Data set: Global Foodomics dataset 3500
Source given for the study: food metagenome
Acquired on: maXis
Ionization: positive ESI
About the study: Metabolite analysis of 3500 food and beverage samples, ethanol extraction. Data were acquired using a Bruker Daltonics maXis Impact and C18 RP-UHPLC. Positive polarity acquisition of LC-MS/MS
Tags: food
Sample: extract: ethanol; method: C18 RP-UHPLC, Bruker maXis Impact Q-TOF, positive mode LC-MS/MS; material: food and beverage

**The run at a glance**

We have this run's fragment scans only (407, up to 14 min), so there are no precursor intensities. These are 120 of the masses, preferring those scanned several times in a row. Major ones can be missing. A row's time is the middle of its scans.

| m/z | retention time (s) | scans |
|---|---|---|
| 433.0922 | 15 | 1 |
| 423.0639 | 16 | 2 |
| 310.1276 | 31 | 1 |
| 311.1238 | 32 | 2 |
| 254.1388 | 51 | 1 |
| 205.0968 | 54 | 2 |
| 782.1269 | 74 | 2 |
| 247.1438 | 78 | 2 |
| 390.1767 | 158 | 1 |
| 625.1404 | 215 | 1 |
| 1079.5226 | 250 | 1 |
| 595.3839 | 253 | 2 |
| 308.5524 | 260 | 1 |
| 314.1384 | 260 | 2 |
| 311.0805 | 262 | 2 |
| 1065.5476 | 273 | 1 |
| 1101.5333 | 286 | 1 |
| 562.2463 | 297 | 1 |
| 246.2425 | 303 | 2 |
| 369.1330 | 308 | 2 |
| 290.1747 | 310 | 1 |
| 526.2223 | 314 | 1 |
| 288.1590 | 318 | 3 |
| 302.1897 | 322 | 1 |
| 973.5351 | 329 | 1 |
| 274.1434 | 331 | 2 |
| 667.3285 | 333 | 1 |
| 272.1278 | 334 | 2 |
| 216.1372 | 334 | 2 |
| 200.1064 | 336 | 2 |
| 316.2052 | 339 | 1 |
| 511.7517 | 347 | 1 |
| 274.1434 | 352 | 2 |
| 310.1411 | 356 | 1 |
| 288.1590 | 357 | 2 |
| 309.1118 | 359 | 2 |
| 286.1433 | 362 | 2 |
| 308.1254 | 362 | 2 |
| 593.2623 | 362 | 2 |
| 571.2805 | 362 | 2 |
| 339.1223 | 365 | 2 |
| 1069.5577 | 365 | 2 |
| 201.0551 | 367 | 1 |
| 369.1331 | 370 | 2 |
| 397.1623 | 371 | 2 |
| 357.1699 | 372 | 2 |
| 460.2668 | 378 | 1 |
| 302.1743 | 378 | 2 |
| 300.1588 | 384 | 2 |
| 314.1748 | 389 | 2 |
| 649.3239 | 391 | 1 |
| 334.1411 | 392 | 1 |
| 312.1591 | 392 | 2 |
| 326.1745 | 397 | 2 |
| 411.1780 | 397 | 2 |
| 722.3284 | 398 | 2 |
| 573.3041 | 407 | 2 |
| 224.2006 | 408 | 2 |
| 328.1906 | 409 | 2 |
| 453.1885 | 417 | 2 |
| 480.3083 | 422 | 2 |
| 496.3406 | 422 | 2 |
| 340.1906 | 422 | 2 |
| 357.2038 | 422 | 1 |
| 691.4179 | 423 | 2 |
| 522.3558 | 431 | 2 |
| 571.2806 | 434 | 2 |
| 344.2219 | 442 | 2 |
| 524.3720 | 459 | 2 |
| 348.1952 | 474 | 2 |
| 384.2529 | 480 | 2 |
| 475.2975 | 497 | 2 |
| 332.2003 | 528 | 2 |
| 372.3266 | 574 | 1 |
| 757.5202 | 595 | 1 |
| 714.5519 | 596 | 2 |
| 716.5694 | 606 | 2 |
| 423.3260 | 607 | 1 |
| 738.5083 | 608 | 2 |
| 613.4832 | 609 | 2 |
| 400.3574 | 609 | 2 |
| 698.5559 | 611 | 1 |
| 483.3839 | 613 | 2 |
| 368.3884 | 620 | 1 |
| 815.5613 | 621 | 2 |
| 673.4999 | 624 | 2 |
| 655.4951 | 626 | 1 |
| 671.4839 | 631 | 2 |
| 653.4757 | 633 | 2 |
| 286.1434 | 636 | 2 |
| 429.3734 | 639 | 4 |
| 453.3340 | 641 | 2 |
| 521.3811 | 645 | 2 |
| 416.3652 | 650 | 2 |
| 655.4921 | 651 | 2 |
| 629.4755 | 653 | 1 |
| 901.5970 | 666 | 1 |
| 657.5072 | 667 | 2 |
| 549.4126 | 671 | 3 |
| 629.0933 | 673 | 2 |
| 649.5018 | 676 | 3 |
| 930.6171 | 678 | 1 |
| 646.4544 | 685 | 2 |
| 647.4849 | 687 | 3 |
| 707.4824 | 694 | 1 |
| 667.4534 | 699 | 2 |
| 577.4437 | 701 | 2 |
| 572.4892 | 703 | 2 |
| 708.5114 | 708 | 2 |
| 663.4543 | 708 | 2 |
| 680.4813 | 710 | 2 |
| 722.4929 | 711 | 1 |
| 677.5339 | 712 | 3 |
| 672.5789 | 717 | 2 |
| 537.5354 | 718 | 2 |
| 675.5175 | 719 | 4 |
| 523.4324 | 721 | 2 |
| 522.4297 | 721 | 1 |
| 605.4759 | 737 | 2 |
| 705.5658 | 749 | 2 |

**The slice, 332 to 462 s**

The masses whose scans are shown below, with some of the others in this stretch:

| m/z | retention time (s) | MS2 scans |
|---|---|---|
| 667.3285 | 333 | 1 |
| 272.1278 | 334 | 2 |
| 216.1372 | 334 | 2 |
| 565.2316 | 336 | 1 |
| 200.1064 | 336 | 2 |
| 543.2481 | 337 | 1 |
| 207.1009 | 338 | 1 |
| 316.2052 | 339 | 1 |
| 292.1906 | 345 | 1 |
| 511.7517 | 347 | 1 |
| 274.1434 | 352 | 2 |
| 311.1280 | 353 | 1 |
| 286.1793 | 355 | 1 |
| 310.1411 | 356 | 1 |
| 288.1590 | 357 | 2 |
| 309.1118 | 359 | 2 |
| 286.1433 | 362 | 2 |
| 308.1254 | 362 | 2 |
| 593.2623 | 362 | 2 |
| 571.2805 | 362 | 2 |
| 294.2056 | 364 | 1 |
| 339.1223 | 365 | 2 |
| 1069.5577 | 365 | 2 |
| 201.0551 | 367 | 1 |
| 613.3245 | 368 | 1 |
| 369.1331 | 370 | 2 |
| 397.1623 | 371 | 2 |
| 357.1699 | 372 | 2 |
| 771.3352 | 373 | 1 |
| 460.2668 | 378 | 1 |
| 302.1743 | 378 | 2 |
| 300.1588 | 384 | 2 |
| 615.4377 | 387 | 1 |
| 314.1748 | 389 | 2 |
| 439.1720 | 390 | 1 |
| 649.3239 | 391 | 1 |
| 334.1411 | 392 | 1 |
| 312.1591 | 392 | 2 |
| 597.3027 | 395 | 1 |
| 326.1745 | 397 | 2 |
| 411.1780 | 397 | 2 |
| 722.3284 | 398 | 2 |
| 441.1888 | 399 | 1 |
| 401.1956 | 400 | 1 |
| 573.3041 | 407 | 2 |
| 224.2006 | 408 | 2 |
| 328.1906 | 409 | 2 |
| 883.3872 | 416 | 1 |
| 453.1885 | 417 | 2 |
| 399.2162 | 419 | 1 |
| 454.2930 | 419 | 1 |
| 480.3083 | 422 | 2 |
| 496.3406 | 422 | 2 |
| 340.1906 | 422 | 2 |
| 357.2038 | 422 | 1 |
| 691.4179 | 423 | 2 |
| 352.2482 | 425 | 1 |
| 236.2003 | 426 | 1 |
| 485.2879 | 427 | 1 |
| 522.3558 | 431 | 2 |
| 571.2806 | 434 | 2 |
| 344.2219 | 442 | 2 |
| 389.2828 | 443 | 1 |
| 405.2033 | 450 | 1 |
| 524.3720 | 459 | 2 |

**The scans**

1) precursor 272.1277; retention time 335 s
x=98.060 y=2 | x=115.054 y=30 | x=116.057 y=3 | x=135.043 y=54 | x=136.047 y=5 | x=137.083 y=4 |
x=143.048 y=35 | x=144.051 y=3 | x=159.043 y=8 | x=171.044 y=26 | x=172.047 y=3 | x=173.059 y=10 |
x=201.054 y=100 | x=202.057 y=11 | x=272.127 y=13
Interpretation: [M+H]+, C16H17NO3, O=C(C=CC=Cc1ccc2c(c1)OCO2)N1CCCC1, Piperyline [level 2].
Peaks:
  98.060 C5H8NO+ from *C(=O)N1CCCC1
  115.054 C9H7+
  135.043 C8H7O2+
  143.048 C10H7O+
  159.043 C10H7O2+
  171.044 C11H7O2+
  173.059 C11H9O2+ from *C=CC=Cc1ccc2c(c1)OCO2
  201.054 C12H9O3+ from *C(=O)C=CC=Cc1ccc2c(c1)OCO2
  272.127 C16H18NO3+ precursor

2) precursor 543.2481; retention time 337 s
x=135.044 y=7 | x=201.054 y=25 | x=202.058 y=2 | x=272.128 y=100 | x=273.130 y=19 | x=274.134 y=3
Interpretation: Elutes with scan 1, and the two masses fit one molecule, C16H17NO3, as [M+H]+ there and [2M+H]+ here. So this ion is probably C32H35N2O6+.
Peaks:
  135.044 C8H7O2+
  201.054 C12H9O3+
  272.128 C16H18NO3+

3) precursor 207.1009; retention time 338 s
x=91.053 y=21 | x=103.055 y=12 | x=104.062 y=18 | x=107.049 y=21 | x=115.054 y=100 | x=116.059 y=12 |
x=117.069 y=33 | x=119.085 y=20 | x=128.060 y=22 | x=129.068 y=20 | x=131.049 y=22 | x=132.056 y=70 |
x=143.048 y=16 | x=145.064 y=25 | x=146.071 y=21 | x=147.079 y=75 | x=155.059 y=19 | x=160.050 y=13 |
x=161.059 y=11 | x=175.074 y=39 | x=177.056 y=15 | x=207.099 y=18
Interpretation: Ion formula C12H15O3+; adduct and structure open. (p = 1.00).
Candidates for C12H14O3 [M+H]+, with the chance of each:
  1,3-dimethoxy-5,6-dihydronaphthalen-2-ol, COc1cc2c(c(OC)c1O)C=CCC2 (7%)
  4-[(1E)-buta-1,3-dienyl]-2,6-dimethoxyphenol, C=CC=Cc1cc(OC)c(O)c(OC)c1 (5%)
  not listed (88%)
Peaks:
  91.053 C7H7+
  104.062 C8H8+•
  107.049 C7H7O+
  115.054 C9H7+ (loss of C3H8O3)
  117.069 C9H9+ (loss of C3H6O3)
  119.085 C9H11+ (loss of C3H4O3)
  131.049 C9H7O+ (loss of C3H8O2)
  132.056 C9H8O+•
  143.048 C10H7O+
  145.064 C10H9O+ (loss of C2H6O2)
  147.079 C10H11O+ (loss of C2H4O2)
  161.059 C10H9O2+ (loss of C2H6O)
  175.074 C11H11O2+ (loss of CH4O)
  207.099 C12H15O3+ precursor

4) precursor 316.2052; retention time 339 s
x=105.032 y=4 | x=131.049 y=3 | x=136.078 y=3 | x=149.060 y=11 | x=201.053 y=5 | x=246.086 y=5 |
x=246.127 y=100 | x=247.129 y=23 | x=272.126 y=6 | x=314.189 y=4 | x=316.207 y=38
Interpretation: Ion formula C23H26N+; adduct and structure open. (p = 0.96).
Peaks:
  246.127 C18H16N+ (loss of C5H10)
  316.207 C23H26N+ precursor

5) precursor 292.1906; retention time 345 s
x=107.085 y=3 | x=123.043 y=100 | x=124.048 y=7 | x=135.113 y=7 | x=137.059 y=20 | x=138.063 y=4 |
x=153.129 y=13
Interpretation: Ion formula C17H26NO3+; adduct and structure open. (p = 0.96).
Peaks:
  123.043 C7H7O2+
  137.059 C8H9O2+

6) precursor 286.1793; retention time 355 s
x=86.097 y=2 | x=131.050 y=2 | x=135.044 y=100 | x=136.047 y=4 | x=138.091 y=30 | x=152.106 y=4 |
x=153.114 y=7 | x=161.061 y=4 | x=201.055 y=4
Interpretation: Likely formula C18H23NO2 ([M+H]+, ion C18H24NO2+). (p = 0.77).
Peaks:
  135.044 C8H7O2+
  138.091 C8H12NO+
  152.106 C9H14NO+

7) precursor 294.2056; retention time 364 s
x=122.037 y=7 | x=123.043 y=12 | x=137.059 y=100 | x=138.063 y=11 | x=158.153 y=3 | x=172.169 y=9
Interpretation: Ion formula C17H28NO3+; adduct and structure open. (p = 1.00). Likely class: Phenols.
Peaks:
  123.043 C7H7O2+
  137.059 C8H9O2+
  172.169 C10H22NO+

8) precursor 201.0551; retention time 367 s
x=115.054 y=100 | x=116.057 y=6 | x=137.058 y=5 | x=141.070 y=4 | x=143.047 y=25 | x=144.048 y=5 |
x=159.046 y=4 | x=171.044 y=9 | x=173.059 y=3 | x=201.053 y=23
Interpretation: Ion formula C12H9O3+; adduct and structure open. (p = 1.00). Likely class: Benzodioxoles.
Peaks:
  115.054 C9H7+ (loss of C3H2O3)
  171.044 C11H7O2+ (loss of CH2O)
  201.053 C12H9O3+ precursor

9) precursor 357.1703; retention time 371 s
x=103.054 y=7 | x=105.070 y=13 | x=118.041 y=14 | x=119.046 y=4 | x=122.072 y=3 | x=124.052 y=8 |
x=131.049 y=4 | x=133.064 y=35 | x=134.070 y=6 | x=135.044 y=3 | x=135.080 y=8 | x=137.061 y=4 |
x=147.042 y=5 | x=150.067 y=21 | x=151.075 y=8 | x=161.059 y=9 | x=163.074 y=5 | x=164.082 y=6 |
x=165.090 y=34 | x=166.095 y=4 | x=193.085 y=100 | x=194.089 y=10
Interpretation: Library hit: 4-[2-(2,6-dimethoxy-4-prop-2-enylphenoxy)-1-hydroxypropyl]-2-methoxyphenol; C21H26O6; [M+H-H2O]+; C=CCc1cc(OC)c(OC(C)C(O)c2ccc(O)c(OC)c2)c(OC)c1. Compound class: Lignans, neolignans and related compounds.
Peaks:
  103.054 C8H7+
  105.070 C8H9+
  118.041 C8H6O+•
  131.049 C9H7O+
  133.064 C9H9O+
  135.044 C8H7O2+
  135.080 C9H11O+
  150.067 C9H10O2+•
  151.075 C9H11O2+
  161.059 C10H9O2+
  163.074 C10H11O2+
  165.090 C10H13O2+
  193.085 C11H13O3+ from *Oc1c(OC)cc(CC=C)cc1OC

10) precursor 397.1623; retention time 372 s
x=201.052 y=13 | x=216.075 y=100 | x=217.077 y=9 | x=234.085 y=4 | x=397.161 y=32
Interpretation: Neutral formula C21H26O6 ([M+Na]+); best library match 4-[2-(2,6-dimethoxy-4-prop-2-enylphenoxy)-1-hydroxypropyl]-2-methoxyphenol, SMILES C=CCc1cc(OC)c(OC(C)C(O)c2ccc(O)c(OC)c2)c(OC)c1. Class: Lignans, neolignans and related compounds.
Peaks:
  201.052 C10H10NaO3+
  216.075 C11H13NaO3+•
  397.161 C21H26NaO6+ precursor

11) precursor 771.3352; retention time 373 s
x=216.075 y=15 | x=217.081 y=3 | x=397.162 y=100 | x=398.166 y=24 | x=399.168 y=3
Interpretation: Elutes with scan 9, and the two masses fit one molecule, C21H26O6, as [M+H-H2O]+ there and [2M+Na]+ here. The ion is then C42H52NaO12+.
Peaks:
  216.075 C11H13NaO3+•

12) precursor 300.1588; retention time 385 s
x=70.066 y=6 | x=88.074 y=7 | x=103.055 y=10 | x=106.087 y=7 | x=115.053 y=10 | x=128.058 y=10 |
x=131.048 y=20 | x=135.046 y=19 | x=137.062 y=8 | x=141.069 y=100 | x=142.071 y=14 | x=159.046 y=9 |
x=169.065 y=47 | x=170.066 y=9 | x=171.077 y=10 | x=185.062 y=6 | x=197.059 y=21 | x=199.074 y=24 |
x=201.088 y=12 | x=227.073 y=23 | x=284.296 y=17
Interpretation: Best ion formula, uncertain: C18H22NO3+. The call may need more than this one scan. (p = 0.57).
Peaks:
  103.055 C8H7+
  115.053 C9H7+
  131.048 C9H7O+
  141.069 C11H9+
  169.065 C12H9O+
  197.059 C13H9O2+

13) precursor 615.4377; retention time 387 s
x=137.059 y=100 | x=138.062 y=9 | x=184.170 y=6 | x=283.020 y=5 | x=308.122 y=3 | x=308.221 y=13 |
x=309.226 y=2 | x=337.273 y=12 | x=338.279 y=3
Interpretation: Ion formula C36H59N2O6+; adduct and structure open. (p = 1.00).
Peaks:
  137.059 C8H9O2+
  184.170 C11H22NO+
  308.221 C18H30NO3+
  337.273 C21H37O3+

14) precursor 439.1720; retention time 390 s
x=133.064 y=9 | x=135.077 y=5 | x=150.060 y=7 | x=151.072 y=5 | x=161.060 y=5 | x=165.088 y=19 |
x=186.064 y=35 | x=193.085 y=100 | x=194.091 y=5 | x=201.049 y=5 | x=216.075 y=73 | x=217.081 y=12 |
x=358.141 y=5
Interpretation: [M+Na]+ of C23H28O7; a weak lead is C=CCc1cc(OC)c(OC(C)C(OC(C)=O)c2ccc(O)c(OC)c2)c(OC)c1 or something close to it. (p = 0.51).
Candidates for C23H28O7 [M+Na]+, with the chance of each:
  C=CCc1cc(OC)c(OC(C)C(OC(C)=O)c2ccc(O)c(OC)c2)c(OC)c1 (36%)
  not listed (64%)
Peaks:
  133.064 C9H9O+
  135.077 C7H12NaO+
  151.072 C7H12NaO2+
  161.060 C10H9O2+
  165.088 C8H14NaO2+
  186.064 C10H11NaO2+•
  193.085 C11H13O3+
  216.075 C11H13NaO3+•

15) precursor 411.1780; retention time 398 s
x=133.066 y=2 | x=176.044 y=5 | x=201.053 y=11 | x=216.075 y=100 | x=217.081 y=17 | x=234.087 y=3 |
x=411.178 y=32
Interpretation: Likely formula C22H28O6 ([M+Na]+, ion C22H28NaO6+). (p = 0.98).
Peaks:
  201.053 C10H10NaO3+
  216.075 C11H13NaO3+•
  411.178 C22H28NaO6+ precursor

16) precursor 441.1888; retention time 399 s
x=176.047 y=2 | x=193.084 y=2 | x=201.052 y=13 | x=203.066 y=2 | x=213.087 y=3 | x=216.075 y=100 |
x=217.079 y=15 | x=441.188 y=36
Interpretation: Level 2: 2-(4-Allyl-2,6-dimethoxyphenoxy)-1-(3,4,5-trimethoxyphenyl)-1-propanol | C23H30O7 | [M+Na]+ | C=CCc1cc(OC)c(OC(C)C(O)c2cc(OC)c(OC)c(OC)c2)c(OC)c1. (Lignans, neolignans and related compounds).
Peaks:
  201.052 C10H10NaO3+
  213.087 C12H14NaO2+
  216.075 C11H13NaO3+•
  441.188 C23H30NaO7+ precursor

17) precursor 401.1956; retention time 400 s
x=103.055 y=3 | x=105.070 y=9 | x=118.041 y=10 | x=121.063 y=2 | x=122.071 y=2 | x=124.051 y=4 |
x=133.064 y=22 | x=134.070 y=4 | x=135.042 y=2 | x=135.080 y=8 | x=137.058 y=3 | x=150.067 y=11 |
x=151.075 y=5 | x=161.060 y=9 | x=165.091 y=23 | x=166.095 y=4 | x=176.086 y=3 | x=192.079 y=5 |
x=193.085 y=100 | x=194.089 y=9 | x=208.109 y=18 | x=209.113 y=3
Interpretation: [M+H-H2O]+, C23H30O7, COc1cc(CC=C)cc(OC)c1OC(C)C(O)c1cc(OC)c(OC)c(OC)c1, 2-(4-Allyl-2,6-dimethoxyphenoxy)-1-(3,4,5-trimethoxyphenyl)-1-propanol [level 2] No standard was run, so an isomer is possible. Belongs to Lignans, neolignans and related compounds.
Peaks:
  105.070 C8H9+
  133.064 C9H9O+
  135.080 C9H11O+
  150.067 C9H10O2+•
  151.075 C9H11O2+
  161.060 C10H9O2+
  165.091 C10H13O2+
  193.085 C11H13O3+ from *Oc1c(OC)cc(CC=C)cc1OC
  208.109 C12H16O3+•

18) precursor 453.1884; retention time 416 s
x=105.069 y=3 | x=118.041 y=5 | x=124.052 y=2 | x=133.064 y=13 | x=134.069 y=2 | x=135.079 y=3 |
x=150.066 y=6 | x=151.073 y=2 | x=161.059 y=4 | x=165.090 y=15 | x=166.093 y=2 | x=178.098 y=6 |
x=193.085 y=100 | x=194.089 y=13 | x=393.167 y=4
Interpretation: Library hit: 2-(4-Allyl-2,6-dimethoxyphenoxy)-1-(3,4-dimethoxyphenyl)propyl acetate; C24H30O7; [M+Na]+; C(=C)Cc1cc(OC)c(OC(C)C(OC(C)=O)c2ccc(OC)c(OC)c2)c(OC)c1.
Peaks:
  105.069 C8H9+
  133.064 C9H9O+
  135.079 C9H11O+
  161.059 C10H9O2+
  165.090 C10H13O2+
  193.085 C11H13O3+ from *Oc1c(OC)cc(CC=C)cc1OC
  393.167 C22H26NaO5+ (loss of C2H4O2)

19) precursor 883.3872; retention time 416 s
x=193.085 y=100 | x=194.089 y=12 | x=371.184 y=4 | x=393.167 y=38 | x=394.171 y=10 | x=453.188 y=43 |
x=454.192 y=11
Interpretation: Comes out with scan 18, and the two masses fit one molecule, C24H30O7, as [M+Na]+ there and [2M+Na]+ here. So this ion is probably C48H60NaO14+.
Peaks:
  193.085 C11H13O3+

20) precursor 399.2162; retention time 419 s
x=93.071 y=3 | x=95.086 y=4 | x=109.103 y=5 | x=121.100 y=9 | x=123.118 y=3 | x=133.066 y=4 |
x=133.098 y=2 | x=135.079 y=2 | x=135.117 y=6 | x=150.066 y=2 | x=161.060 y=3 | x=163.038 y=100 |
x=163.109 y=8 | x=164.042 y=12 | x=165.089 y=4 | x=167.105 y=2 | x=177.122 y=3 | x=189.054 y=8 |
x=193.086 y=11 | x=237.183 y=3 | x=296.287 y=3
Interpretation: Ion formula C24H31O5+; adduct and structure open. (p = 1.00).
Peaks:
  135.117 C10H15+
  163.038 C9H7O3+
  189.054 C11H9O3+
  193.086 C11H13O3+

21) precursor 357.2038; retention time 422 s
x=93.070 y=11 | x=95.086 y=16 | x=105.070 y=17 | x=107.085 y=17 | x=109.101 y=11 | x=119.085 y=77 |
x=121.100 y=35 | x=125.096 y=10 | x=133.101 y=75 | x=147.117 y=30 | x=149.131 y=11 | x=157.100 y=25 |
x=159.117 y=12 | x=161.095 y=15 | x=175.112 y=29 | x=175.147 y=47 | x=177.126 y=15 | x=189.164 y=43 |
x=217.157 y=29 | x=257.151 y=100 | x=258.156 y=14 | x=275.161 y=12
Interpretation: Likely formula C20H30O4 ([M+Na]+, ion C20H30NaO4+). (p = 0.90).
Candidates for C20H30O4 [M+Na]+, with the chance of each:
  Crispanone, CC=C(C)C(=O)OC1C=C(C)CCC2(O)C(C(C)C)CC(=O)C12C (18%)
  Lapidine, CC=C(C)C(=O)OC1CC(C)=CC(=O)C2(C)CCC(O)(C(C)C)C12 (9%)
  not listed (73%)
Peaks:
  93.070 C7H9+
  95.086 C7H11+
  105.070 C8H9+
  107.085 C8H11+
  109.101 C8H13+
  119.085 C9H11+
  121.100 C9H13+
  125.096 C8H13O+
  133.101 C10H13+
  147.117 C11H15+
  149.131 C11H17+
  157.100 C12H13+
  159.117 C12H15+
  161.095 C11H13O+
  175.112 C12H15O+
  175.147 C13H19+
  177.126 C12H17O+
  189.164 C14H21+
  217.157 C15H21O+
  257.151 C15H22NaO2+
  275.161 C15H24NaO3+ (loss of C5H6O)

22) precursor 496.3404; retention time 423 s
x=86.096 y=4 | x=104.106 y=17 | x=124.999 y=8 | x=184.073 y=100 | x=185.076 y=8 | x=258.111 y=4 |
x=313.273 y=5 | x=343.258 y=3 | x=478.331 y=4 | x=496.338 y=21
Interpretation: Level 3: LPC 16:0 | C24H50NO7P | [M+H]+.
Peaks:
  104.106 C5H14NO+
  124.999 C2H6O4P+
  184.073 C5H15NO4P+
  313.273 C19H37O3+
  496.338 C24H51NO7P+ precursor

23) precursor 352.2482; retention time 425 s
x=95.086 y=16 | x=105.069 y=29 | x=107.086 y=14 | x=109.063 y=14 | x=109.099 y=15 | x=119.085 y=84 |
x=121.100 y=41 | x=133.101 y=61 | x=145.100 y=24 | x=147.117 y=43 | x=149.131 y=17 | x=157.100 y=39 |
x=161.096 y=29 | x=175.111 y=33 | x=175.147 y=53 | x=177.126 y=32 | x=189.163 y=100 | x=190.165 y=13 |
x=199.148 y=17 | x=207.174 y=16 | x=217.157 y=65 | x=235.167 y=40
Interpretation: Appears at about the same time as scan 21, and the two masses fit one molecule, C20H30O4, as [M+Na]+ there and [M+NH4]+ here. The ion is then C20H34NO4+.
Candidates for C20H30O4 [M+NH4]+, with the chance of each:
  Crispanone, CC=C(C)C(=O)OC1C=C(C)CCC2(O)C(C(C)C)CC(=O)C12C (11%)
  Lapidine, CC=C(C)C(=O)OC1CC(C)=CC(=O)C2(C)CCC(O)(C(C)C)C12 (11%)
  not listed (78%)
Peaks:
  105.069 C8H9+
  107.086 C8H11+
  119.085 C9H11+
  121.100 C9H13+
  133.101 C10H13+
  145.100 C11H13+
  147.117 C11H15+
  157.100 C12H13+
  161.096 C11H13O+
  175.111 C12H15O+
  175.147 C13H19+
  177.126 C12H17O+
  189.163 C14H21+
  207.174 C14H23O+
  217.157 C15H21O+
  235.167 C15H23O2+

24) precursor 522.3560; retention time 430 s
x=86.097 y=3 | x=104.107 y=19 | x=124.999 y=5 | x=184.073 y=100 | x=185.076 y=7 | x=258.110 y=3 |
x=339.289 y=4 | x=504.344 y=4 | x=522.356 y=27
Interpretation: Lipid: LPC 18:1 (C26H52NO7P, [M+H]+).
Peaks:
  104.107 C5H14NO+
  124.999 C2H6O4P+
  184.073 C5H15NO4P+
  339.289 C21H39O3+
  504.344 C26H51NO6P+ (loss of H2O)
  522.356 C26H53NO7P+ precursor

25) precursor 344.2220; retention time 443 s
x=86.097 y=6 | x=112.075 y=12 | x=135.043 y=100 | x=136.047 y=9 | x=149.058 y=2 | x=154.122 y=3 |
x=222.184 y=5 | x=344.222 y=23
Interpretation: [M+H]+ of Piperolein B (C21H29NO3); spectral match. O=C(CCCCCCC=Cc1ccc2c(c1)OCO2)N1CCCCC1. Belongs to Benzodioxoles.
Peaks:
  86.097 C5H12N+ from *N1CCCCC1
  112.075 C6H10NO+ from *C(=O)N1CCCCC1
  135.043 C8H7O2+
  154.122 C9H16NO+ from *CCCC(=O)N1CCCCC1
  222.184 C14H24NO+ from *C=CCCCCCCC(=O)N1CCCCC1
  344.222 C21H30NO3+ precursor

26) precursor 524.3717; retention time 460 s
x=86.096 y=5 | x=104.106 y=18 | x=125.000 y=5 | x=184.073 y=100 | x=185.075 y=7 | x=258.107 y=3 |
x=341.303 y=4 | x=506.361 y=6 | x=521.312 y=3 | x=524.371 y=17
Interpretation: Lipid: LPC 18:0 (C26H54NO7P, [M+H]+). Branching and the place of the chain on the backbone are not determined.
Peaks:
  86.096 C5H12N+
  104.106 C5H14NO+
  125.000 C2H6O4P+
  184.073 C5H15NO4P+
  506.361 C26H53NO6P+ (loss of H2O)
  524.371 C26H55NO7P+ precursor

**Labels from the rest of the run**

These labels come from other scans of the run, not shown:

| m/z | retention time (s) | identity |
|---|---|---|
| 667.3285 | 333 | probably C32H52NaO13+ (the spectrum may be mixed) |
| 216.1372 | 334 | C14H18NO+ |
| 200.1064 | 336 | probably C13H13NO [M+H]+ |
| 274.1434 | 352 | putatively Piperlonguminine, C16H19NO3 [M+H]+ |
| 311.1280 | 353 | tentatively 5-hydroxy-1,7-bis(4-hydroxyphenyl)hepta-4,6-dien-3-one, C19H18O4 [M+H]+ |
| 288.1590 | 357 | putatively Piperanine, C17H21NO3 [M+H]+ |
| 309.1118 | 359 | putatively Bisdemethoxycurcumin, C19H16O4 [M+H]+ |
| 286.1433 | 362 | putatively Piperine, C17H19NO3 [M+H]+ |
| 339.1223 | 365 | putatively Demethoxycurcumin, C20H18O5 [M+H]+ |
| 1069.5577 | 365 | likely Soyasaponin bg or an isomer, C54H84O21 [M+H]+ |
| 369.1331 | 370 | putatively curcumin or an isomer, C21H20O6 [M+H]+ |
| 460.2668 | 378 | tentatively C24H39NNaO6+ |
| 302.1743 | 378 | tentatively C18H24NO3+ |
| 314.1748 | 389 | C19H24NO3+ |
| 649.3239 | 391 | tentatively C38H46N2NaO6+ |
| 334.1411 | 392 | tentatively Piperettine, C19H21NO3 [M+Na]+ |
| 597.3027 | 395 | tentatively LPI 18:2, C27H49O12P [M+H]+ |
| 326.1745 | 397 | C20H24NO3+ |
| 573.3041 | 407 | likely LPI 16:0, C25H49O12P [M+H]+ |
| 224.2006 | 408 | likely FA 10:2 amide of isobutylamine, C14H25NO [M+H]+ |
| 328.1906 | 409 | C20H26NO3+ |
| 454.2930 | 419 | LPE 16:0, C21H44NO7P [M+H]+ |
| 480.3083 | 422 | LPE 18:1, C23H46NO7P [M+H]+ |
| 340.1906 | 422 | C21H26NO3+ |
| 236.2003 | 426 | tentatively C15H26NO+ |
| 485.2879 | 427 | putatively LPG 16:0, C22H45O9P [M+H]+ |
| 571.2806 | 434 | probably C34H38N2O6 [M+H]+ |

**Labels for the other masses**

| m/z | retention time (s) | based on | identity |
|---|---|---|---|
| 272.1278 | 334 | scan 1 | putatively Piperyline, C16H17NO3 [M+H]+ |
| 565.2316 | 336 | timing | probably [2M+Na]+ of the molecule that gives 272.1278 (putatively Piperyline) |
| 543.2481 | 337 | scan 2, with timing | probably [2M+H]+ of the molecule that gives 272.1278 (putatively Piperyline) |
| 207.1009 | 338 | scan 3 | C12H15O3+ |
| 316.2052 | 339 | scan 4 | C23H26N+ |
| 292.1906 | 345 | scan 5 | C17H26NO3+ |
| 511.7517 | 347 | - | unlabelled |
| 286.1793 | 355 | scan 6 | probably C18H23NO2 [M+H]+ |
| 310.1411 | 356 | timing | probably [M+Na]+ of the molecule that gives 288.1590 (putatively Piperanine) |
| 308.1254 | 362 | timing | probably [M+Na]+ of the molecule that gives 286.1433 (putatively Piperine) |
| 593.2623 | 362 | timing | probably [2M+Na]+ of the molecule that gives 286.1433 (putatively Piperine) |
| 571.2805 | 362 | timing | probably [2M+H]+ of the molecule that gives 286.1433 (putatively Piperine) |
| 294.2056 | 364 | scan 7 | C17H28NO3+ |
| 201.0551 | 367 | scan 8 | C12H9O3+ |
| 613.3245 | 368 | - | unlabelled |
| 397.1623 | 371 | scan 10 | putatively 4-[2-(2,6-dimethoxy-4-prop-2-enylphenoxy)-1-hydroxypropyl]-2-methoxyphenol, C21H26O6 [M+Na]+ |
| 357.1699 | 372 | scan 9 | putatively 4-[2-(2,6-dimethoxy-4-prop-2-enylphenoxy)-1-hydroxypropyl]-2-methoxyphenol, C21H26O6 [M+H-H2O]+ |
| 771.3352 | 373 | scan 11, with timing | probably [2M+Na]+ of the molecule that gives 397.1623 (C21H26O6) |
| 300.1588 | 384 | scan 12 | tentatively C18H22NO3+ |
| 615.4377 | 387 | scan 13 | C36H59N2O6+ |
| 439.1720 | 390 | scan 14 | tentatively C=CCc1cc(OC)c(OC(C)C(OC(C)=O)c2ccc(O)c(OC)c2)c(OC)c1 or an isomer, C23H28O7 [M+Na]+ |
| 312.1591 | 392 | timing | probably [M+H]+ of the molecule that gives 334.1411 (tentatively Piperettine) |
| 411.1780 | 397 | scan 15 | probably C22H28O6 [M+Na]+ |
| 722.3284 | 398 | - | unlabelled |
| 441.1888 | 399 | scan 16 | putatively 2-(4-Allyl-2,6-dimethoxyphenoxy)-1-(3,4,5-trimethoxyphenyl)-1-propanol, C23H30O7 [M+Na]+ |
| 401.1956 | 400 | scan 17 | putatively 2-(4-Allyl-2,6-dimethoxyphenoxy)-1-(3,4,5-trimethoxyphenyl)-1-propanol, C23H30O7 [M+H-H2O]+ |
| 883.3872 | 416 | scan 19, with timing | probably [2M+Na]+ of the molecule that gives 453.1885 (C24H30O7) |
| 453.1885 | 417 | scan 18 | putatively 2-(4-Allyl-2,6-dimethoxyphenoxy)-1-(3,4-dimethoxyphenyl)propyl acetate, C24H30O7 [M+Na]+ |
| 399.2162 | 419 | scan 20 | C24H31O5+ |
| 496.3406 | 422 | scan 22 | LPC 16:0, C24H50NO7P [M+H]+ |
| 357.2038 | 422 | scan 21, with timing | probably [M+Na]+ of the molecule that gives 352.2482 (C20H30O4) |
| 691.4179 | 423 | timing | probably [2M+Na]+ of the molecule that gives 352.2482 (C20H30O4) |
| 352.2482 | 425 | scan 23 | probably C20H30O4 [M+NH4]+ |
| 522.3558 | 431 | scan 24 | LPC 18:1, C26H52NO7P [M+H]+ |
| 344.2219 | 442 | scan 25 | putatively Piperolein B, C21H29NO3 [M+H]+ |
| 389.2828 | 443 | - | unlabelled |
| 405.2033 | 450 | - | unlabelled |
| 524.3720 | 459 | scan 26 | LPC 18:0, C26H54NO7P [M+H]+ |

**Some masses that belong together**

- At 334 s, 3 masses probably come from one molecule, putatively Piperyline (C16H17NO3): 272.1278 [M+H]+, 543.2481 [2M+H]+ and 565.2316 [2M+Na]+.
- At 357 s, 2 masses probably come from one molecule, putatively Piperanine (C17H21NO3): 288.1590 [M+H]+ and 310.1411 [M+Na]+.
- At 362 s, 4 masses probably come from one molecule, putatively Piperine (C17H19NO3): 286.1433 [M+H]+, 308.1254 [M+Na]+, 571.2805 [2M+H]+ and 593.2623 [2M+Na]+.
- At 371 s, 2 masses probably come from one molecule, putatively 4-[2-(2,6-dimethoxy-4-prop-2-enylphenoxy)-1-hydroxypropyl]-2-methoxyphenol (C21H26O6): 397.1623 [M+Na]+ and 771.3352 [2M+Na]+.
- At 392 s, 2 masses probably come from one molecule, tentatively Piperettine (C19H21NO3): 334.1411 [M+Na]+ and 312.1591 [M+H]+.
- At 417 s, 2 masses probably come from one molecule, putatively 2-(4-Allyl-2,6-dimethoxyphenoxy)-1-(3,4-dimethoxyphenyl)propyl acetate (C24H30O7): 453.1885 [M+Na]+ and 883.3872 [2M+Na]+.
- At 425 s, 3 masses probably come from one molecule, C20H30O4: 352.2482 [M+NH4]+, 357.2038 [M+Na]+ and 691.4179 [2M+Na]+.